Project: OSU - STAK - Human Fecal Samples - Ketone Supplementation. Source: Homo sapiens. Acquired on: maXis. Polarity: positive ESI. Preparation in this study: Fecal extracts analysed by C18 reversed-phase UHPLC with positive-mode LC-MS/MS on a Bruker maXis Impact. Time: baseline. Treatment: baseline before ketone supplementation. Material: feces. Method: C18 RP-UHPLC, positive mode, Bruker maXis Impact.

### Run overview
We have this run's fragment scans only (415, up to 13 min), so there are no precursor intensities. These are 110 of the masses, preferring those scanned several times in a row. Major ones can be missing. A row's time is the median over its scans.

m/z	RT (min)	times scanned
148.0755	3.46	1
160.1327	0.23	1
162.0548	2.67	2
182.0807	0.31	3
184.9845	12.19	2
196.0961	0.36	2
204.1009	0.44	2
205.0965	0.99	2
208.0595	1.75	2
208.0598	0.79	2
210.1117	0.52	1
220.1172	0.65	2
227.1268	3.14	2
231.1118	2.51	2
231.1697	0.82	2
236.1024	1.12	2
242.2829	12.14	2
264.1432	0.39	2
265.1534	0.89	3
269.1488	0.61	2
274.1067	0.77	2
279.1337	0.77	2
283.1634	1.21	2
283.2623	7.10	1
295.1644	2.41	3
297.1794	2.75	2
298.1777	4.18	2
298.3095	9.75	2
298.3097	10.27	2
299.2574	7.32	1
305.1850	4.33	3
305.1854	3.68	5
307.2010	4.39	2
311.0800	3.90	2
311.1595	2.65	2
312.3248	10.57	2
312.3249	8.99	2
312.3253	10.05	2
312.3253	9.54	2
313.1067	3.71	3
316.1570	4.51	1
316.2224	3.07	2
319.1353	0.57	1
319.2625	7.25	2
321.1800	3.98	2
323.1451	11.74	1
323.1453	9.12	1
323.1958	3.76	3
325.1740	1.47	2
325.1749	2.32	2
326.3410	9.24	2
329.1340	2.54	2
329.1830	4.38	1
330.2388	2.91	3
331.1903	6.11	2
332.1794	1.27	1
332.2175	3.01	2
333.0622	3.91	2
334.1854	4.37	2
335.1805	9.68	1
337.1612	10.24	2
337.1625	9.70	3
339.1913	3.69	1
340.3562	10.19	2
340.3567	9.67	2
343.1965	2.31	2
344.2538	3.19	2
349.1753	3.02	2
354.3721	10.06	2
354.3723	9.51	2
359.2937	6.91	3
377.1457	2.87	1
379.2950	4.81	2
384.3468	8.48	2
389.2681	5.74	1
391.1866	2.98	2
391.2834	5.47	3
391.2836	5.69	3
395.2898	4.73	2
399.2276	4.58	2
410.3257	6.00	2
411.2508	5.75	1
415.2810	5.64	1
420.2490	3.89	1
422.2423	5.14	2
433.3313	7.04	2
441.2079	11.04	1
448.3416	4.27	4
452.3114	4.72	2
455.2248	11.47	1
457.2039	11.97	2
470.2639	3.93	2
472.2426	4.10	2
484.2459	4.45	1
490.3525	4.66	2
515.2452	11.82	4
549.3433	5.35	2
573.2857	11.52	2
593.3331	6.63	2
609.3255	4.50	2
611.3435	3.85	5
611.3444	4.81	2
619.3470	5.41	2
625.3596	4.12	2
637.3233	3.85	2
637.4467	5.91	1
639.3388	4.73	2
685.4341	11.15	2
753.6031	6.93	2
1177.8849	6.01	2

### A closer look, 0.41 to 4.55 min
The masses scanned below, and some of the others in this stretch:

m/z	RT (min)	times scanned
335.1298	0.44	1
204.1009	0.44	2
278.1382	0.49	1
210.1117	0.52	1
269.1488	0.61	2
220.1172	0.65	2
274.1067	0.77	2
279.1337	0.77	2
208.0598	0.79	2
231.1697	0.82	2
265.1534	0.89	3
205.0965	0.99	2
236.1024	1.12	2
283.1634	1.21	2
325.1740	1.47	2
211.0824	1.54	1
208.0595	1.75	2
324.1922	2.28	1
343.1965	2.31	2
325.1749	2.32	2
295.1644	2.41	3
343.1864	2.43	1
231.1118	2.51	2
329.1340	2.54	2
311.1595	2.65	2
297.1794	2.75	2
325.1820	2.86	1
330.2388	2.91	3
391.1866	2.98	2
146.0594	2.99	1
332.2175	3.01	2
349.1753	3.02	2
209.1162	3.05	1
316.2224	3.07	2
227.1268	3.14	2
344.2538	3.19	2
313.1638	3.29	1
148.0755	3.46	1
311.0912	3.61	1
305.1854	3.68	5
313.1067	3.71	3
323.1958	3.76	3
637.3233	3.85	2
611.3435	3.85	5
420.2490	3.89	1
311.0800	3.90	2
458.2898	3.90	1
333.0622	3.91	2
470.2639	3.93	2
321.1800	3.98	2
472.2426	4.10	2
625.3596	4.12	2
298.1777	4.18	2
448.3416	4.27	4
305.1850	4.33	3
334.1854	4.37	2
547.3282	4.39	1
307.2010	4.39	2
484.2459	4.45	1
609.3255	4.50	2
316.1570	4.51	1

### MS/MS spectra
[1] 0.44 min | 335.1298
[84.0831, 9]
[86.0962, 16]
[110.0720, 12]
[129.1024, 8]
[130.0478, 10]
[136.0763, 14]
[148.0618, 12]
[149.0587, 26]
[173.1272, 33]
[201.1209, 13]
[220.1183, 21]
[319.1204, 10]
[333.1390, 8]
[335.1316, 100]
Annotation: Fragments with one fitting formula: 129.1024 C6H13N2O+, 86.0962 C5H12N+. Commonly read as 86.0962 (leucine or isoleucine immonium), though other structures fit. No confident formula. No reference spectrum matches.

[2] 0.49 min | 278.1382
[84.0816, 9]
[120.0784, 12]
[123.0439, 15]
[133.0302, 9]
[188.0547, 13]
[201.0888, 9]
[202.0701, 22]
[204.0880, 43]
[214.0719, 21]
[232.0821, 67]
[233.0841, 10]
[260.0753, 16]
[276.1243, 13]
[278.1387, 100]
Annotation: Fragments with one fitting formula: 123.0439 C7H7O2+. No confident formula. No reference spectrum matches.

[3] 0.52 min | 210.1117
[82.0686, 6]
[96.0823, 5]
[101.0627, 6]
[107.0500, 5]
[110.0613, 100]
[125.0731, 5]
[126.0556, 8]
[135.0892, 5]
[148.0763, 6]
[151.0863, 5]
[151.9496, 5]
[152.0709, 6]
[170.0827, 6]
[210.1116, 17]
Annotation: Tentative composition C11H16NO3+.

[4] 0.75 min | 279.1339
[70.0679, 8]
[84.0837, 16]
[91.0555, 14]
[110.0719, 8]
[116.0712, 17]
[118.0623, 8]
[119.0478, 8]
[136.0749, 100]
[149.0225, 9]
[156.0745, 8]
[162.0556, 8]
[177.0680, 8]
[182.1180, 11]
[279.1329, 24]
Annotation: Likely formula C14H18N2O4 ([M+H]+, ion C14H19N2O4+). Likely class: Carboxylic acids and derivatives.
Annotated peaks: 116.0712: C5H10NO2+ (loss of C9H9NO2); 136.0749: C8H10NO+ (loss of C6H9NO3); 149.0225: C8H5O3+ (loss of C6H14N2O); 162.0556: C9H8NO2+ (loss of C5H11NO2); 182.1180: C10H16NO2+ (loss of C4H3NO2); 279.1329: C14H19N2O4+ precursor

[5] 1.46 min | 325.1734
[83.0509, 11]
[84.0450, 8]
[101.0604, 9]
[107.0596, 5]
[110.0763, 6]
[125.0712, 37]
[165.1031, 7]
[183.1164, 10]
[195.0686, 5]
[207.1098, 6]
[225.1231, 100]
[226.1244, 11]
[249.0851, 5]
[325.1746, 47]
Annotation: Fragments with one fitting formula: 125.0712 C6H9N2O+, 107.0596 C6H7N2+, 101.0604 C5H9O2+, 84.0450 C4H6NO+. Ranked ion formulas (unconfirmed): C16H25N2O5+, score 0.13. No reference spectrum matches.

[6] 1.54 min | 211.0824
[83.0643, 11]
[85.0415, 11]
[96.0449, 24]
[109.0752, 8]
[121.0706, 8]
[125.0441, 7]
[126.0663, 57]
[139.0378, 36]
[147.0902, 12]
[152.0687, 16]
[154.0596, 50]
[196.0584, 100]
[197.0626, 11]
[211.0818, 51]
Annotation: Tentative composition C8H11N4O3+. This spectrum alone may not be enough to confirm it.
Chance of each structure for C8H10N4O3 [M+H]+: 19% 1,3,7-trimethyluric acid, Cn1c(=O)c2c(nc(O)n2C)n(C)c1=O; 6% 1,7,9-trimethyl-3H-purine-2,6,8-trione, Cn1c(=O)[nH]c2c(c1=O)n(C)c(=O)n2C; 4% 1,3,9-trimethyluric acid, Cn1c(=O)c2[nH]c(=O)n(C)c2n(C)c1=O; 3% 8-methoxy-3,7-dimethylpurine-2,6-dione, COc1nc2c(c(O)nc(=O)n2C)n1C (in silico); 3% 2-methoxy-1,7-dimethyl-9H-purine-6,8-dione, COc1nc2nc(O)n(C)c2c(=O)n1C (in silico); 65% not listed
Annotated peaks: 96.0449: C5H6NO+ (loss of C3H5N3O2); 109.0752: C6H9N2+ (loss of C2H2N2O3); 126.0663: C5H8N3O+ (loss of C3H3NO2); 139.0378: C5H5N3O2+•; 152.0687: C6H8N4O+•; 196.0584: C7H8N4O3+•; 211.0818: C8H11N4O3+ precursor

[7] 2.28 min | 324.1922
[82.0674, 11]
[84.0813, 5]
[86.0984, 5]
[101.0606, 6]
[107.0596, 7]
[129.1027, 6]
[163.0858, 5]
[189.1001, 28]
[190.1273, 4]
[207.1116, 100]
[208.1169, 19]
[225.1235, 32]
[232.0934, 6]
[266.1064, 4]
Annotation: Tentative composition C16H26N3O4+.
Annotated peaks: 84.0813: C5H10N+; 107.0596: C6H7N2+; 129.1027: C6H13N2O+ (loss of C10H13NO3); 163.0858: C9H11N2O+ (loss of C7H15NO3); 207.1116: C11H15N2O2+ (loss of C5H11NO2); 225.1235: C11H17N2O3+ (loss of C5H9NO)

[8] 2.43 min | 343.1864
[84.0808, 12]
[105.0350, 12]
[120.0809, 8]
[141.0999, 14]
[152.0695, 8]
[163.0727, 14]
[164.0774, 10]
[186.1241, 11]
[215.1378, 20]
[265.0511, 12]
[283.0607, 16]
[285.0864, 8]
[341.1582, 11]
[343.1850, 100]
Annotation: Fragments with one fitting formula: 120.0809 C8H10N+, 84.0808 C5H10N+. Commonly read as 120.0809 (phenylalanine immonium), 84.0808 (lysine or pipecolate immonium), though other structures fit. No confident formula. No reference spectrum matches.

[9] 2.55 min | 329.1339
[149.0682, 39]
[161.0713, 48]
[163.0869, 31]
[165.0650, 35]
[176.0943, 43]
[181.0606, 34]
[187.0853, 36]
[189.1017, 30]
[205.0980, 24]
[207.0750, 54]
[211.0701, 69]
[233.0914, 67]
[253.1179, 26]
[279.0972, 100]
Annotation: Likely calcium adduct ion: CaC10H27NO8+.

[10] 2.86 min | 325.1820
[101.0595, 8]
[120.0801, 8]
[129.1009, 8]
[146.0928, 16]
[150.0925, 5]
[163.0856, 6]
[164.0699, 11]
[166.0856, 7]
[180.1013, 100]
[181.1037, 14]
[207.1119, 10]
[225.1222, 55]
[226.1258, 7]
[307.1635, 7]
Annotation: Fragments with one fitting formula: 120.0801 C8H10N+, 101.0595 C5H9O2+. No confident formula. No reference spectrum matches.

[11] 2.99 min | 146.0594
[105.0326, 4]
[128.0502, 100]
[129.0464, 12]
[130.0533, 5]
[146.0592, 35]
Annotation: Tentative composition C9H8NO+.
Annotated peaks: 105.0326: C7H5O+ (loss of C2H3N); 128.0502: C9H6N+ (loss of H2O); 146.0592: C9H8NO+ precursor

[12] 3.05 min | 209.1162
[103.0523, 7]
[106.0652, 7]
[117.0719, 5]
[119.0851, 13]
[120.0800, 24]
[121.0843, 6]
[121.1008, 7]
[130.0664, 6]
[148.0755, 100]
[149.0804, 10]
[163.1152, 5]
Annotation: Fragments with one fitting formula: 121.1008 C9H13+, 119.0851 C9H11+. No confident formula. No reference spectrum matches.

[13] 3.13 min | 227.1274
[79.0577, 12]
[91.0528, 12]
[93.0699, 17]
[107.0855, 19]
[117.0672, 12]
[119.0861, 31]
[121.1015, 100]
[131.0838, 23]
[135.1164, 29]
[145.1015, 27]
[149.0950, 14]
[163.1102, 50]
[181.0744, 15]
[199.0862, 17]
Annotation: Tentative composition C12H19O4+. This spectrum alone may not be enough to confirm it.
Chance of each structure for C12H18O4 [M+H]+: 12% 12-hydroxyjasmonic acid, O=C(O)CC1CCC(=O)C1CC=CCCO; 7% 5-[4-(5-oxooxolan-2-yl)butyl]oxolan-2-one, O=C1CCC(CCCCC2CCC(=O)O2)O1; 81% not listed
Annotated peaks: 93.0699: C7H9+ (loss of C5H10O4); 107.0855: C8H11+ (loss of C4H8O4); 119.0861: C9H11+ (loss of C3H8O4); 121.1015: C9H13+ (loss of C3H6O4); 135.1164: C10H15+ (loss of C2H4O4); 145.1015: C11H13+; 149.0950: C10H13O+ (loss of C2H6O3)

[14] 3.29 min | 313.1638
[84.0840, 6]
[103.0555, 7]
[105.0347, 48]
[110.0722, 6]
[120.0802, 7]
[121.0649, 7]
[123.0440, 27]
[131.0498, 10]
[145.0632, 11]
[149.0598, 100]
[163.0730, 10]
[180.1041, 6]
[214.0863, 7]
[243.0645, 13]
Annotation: Fragments with one fitting formula: 123.0440 C7H7O2+, 121.0649 C8H9O+, 120.0802 C8H10N+. No confident formula. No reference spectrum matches.

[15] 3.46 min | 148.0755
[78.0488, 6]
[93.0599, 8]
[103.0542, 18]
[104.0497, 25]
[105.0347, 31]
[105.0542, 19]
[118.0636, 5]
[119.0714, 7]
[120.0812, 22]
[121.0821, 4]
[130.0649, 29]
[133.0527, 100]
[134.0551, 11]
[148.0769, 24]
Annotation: Tentatively 3-methyl-2-oxindole, CC1C(O)=Nc2ccccc21 (C9H9NO, [M+H]+). Likely class: Indoles and derivatives.
Chance of each structure for C9H9NO [M+H]+: 63% 3-methyl-2-oxindole, CC1C(O)=Nc2ccccc21; 6% 2-methyl-1H-indol-3-ol, Cc1[nH]c2ccccc2c1O; 31% not listed
Annotated peaks: 103.0542: C8H7+ (loss of CH3NO); 104.0497: C7H6N+ (loss of C2H4O); 120.0812: C8H10N+ (loss of CO); 130.0649: C9H8N+ (loss of H2O); 133.0527: C8H7NO+•; 148.0769: C9H10NO+ precursor

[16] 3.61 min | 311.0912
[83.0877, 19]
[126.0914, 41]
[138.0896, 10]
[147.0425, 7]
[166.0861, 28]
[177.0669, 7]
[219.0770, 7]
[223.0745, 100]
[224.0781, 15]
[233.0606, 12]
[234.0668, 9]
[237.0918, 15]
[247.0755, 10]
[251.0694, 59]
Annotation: Likely formula C18H14O5 ([M+H]+, ion C18H15O5+).
Annotated peaks: 223.0745: C15H11O2+ (loss of C3H4O3); 233.0606: C16H9O2+ (loss of C2H6O3); 237.0918: C16H13O2+ (loss of C2H2O3); 247.0755: C17H11O2+ (loss of CH2O2 + H2O); 251.0694: C16H11O3+ (loss of C2H4O2)

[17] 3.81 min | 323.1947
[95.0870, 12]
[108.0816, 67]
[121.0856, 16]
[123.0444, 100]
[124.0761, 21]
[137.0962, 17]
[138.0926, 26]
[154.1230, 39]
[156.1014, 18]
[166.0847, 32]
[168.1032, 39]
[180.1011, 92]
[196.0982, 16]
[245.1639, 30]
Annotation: Fragments with one fitting formula: 154.1230 C9H16NO+, 137.0962 C9H13O+, 124.0761 C7H10NO+, 123.0444 C7H7O2+, 121.0856 C5H13O3+. No confident formula. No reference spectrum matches.

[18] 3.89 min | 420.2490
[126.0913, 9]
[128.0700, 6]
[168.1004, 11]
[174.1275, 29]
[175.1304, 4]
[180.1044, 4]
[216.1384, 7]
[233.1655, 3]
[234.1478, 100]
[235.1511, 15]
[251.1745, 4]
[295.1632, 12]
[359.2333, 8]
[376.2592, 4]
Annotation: Tentative composition C22H34N3O5+.
Annotated peaks: 126.0913: C7H12NO+; 128.0700: C6H10NO2+; 174.1275: C12H16N+; 216.1384: C14H18NO+; 234.1478: C14H20NO2+ (loss of C8H14N2O3); 251.1745: C14H23N2O2+ (loss of C8H11NO3); 359.2333: C21H31N2O3+ (loss of CH3NO2); 376.2592: C21H34N3O3+ (loss of CO2)

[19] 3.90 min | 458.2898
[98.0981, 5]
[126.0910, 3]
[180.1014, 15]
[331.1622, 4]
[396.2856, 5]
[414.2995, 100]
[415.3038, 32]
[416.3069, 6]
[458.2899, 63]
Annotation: Tentative composition C27H40NO5+.
Annotated peaks: 180.1014: C10H14NO2+; 414.2995: C26H40NO3+ (loss of CO2); 458.2899: C27H40NO5+ precursor

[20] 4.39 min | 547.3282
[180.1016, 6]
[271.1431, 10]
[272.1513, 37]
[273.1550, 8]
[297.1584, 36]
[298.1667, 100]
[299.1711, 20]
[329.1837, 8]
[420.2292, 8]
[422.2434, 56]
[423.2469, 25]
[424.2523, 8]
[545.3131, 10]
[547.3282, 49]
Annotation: Tentative composition C32H43N4O4+. A better scan would help confirm this.
Annotated peaks: 180.1016: C10H14NO2+; 271.1431: C16H19N2O2+; 272.1513: C16H20N2O2+•; 297.1584: C18H21N2O2+; 298.1667: C18H22N2O2+•; 422.2434: C25H32N3O3+ (loss of C7H11NO); 547.3282: C32H43N4O4+ precursor

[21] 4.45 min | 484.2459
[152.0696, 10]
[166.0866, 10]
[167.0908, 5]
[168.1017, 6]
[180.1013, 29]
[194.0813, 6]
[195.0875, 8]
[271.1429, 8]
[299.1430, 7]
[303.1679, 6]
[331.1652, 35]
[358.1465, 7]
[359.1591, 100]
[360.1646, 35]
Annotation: Likely formula C26H33N3O6 ([M+H]+, ion C26H34N3O6+). Likely class: Tetrapyrroles and derivatives.
Annotated peaks: 152.0696: C8H10NO2+; 166.0866: C9H12NO2+; 167.0908: C6H15O5+; 168.1017: C9H14NO2+; 180.1013: C10H14NO2+; 194.0813: C10H12NO3+; 271.1429: C16H19N2O2+; 331.1652: C18H23N2O4+ (loss of C8H11NO2); 359.1591: C19H23N2O5+ (loss of C7H11NO)

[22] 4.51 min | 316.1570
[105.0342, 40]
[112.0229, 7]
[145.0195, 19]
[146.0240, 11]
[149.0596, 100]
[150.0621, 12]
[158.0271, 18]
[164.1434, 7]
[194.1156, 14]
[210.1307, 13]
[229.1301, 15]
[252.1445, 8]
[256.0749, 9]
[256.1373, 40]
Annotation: Mass differences fit C2H4O2 to 256.1373. Ranked ion formulas (unconfirmed): C15H26NO4S+, score 0.88. Top candidate: [M+H]+ of C15H25NO4S. Assuming C15H26NO4S+: fragment formulas: 256.1373 C13H22NO2S+, 210.1307 C12H20NS+, 164.1434 C11H18N+, 158.0271 C6H8NO2S+, 149.0596 C9H9O2+, 105.0342 C7H5O+. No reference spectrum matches.

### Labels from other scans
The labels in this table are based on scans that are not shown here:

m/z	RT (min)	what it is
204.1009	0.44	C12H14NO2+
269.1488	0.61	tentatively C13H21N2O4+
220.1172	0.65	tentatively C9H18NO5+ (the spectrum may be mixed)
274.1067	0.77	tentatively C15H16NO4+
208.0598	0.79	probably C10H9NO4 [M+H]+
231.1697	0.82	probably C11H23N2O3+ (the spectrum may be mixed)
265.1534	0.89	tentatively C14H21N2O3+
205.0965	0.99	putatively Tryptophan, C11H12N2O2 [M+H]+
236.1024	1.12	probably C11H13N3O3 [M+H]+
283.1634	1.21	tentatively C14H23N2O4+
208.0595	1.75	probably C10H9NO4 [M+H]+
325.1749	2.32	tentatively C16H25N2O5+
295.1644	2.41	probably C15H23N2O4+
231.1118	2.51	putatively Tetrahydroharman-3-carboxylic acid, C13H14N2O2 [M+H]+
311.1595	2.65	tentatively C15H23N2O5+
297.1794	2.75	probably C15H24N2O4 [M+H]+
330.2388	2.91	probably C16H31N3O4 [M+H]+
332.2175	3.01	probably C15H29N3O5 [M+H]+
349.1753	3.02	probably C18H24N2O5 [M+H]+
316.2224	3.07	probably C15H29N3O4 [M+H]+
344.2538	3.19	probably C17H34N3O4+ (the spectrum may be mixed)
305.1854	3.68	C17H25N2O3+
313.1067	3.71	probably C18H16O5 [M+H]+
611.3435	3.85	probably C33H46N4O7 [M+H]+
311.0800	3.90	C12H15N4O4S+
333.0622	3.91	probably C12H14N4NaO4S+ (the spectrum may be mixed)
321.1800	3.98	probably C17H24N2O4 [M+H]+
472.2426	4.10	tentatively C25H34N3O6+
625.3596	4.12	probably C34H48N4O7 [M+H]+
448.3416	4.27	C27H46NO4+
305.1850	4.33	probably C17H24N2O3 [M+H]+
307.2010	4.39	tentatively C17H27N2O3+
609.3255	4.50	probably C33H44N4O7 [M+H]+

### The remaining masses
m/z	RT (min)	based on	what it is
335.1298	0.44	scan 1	unknown
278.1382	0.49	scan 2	unknown
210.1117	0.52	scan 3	tentatively C11H16NO3+
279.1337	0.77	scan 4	probably C14H18N2O4 [M+H]+
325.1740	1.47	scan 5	unknown
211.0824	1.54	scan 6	tentatively C8H11N4O3+
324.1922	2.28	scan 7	tentatively C16H26N3O4+
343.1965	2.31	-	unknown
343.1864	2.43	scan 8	unknown
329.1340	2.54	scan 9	probably a calcium adduct ion
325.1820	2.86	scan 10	unknown
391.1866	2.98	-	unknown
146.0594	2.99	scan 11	tentatively C9H8NO+
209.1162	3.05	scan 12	unknown
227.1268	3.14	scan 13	tentatively C12H19O4+
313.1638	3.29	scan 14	unknown
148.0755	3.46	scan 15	tentatively 3-methyl-2-oxindole, C9H9NO [M+H]+
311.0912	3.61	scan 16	probably C18H14O5 [M+H]+
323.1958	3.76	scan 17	unknown
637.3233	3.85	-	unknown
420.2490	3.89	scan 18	tentatively C22H34N3O5+
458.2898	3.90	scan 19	tentatively C27H40NO5+
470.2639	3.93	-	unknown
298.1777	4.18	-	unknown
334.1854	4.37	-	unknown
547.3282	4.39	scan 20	tentatively C32H43N4O4+
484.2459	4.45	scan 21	probably C26H33N3O6 [M+H]+
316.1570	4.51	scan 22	unknown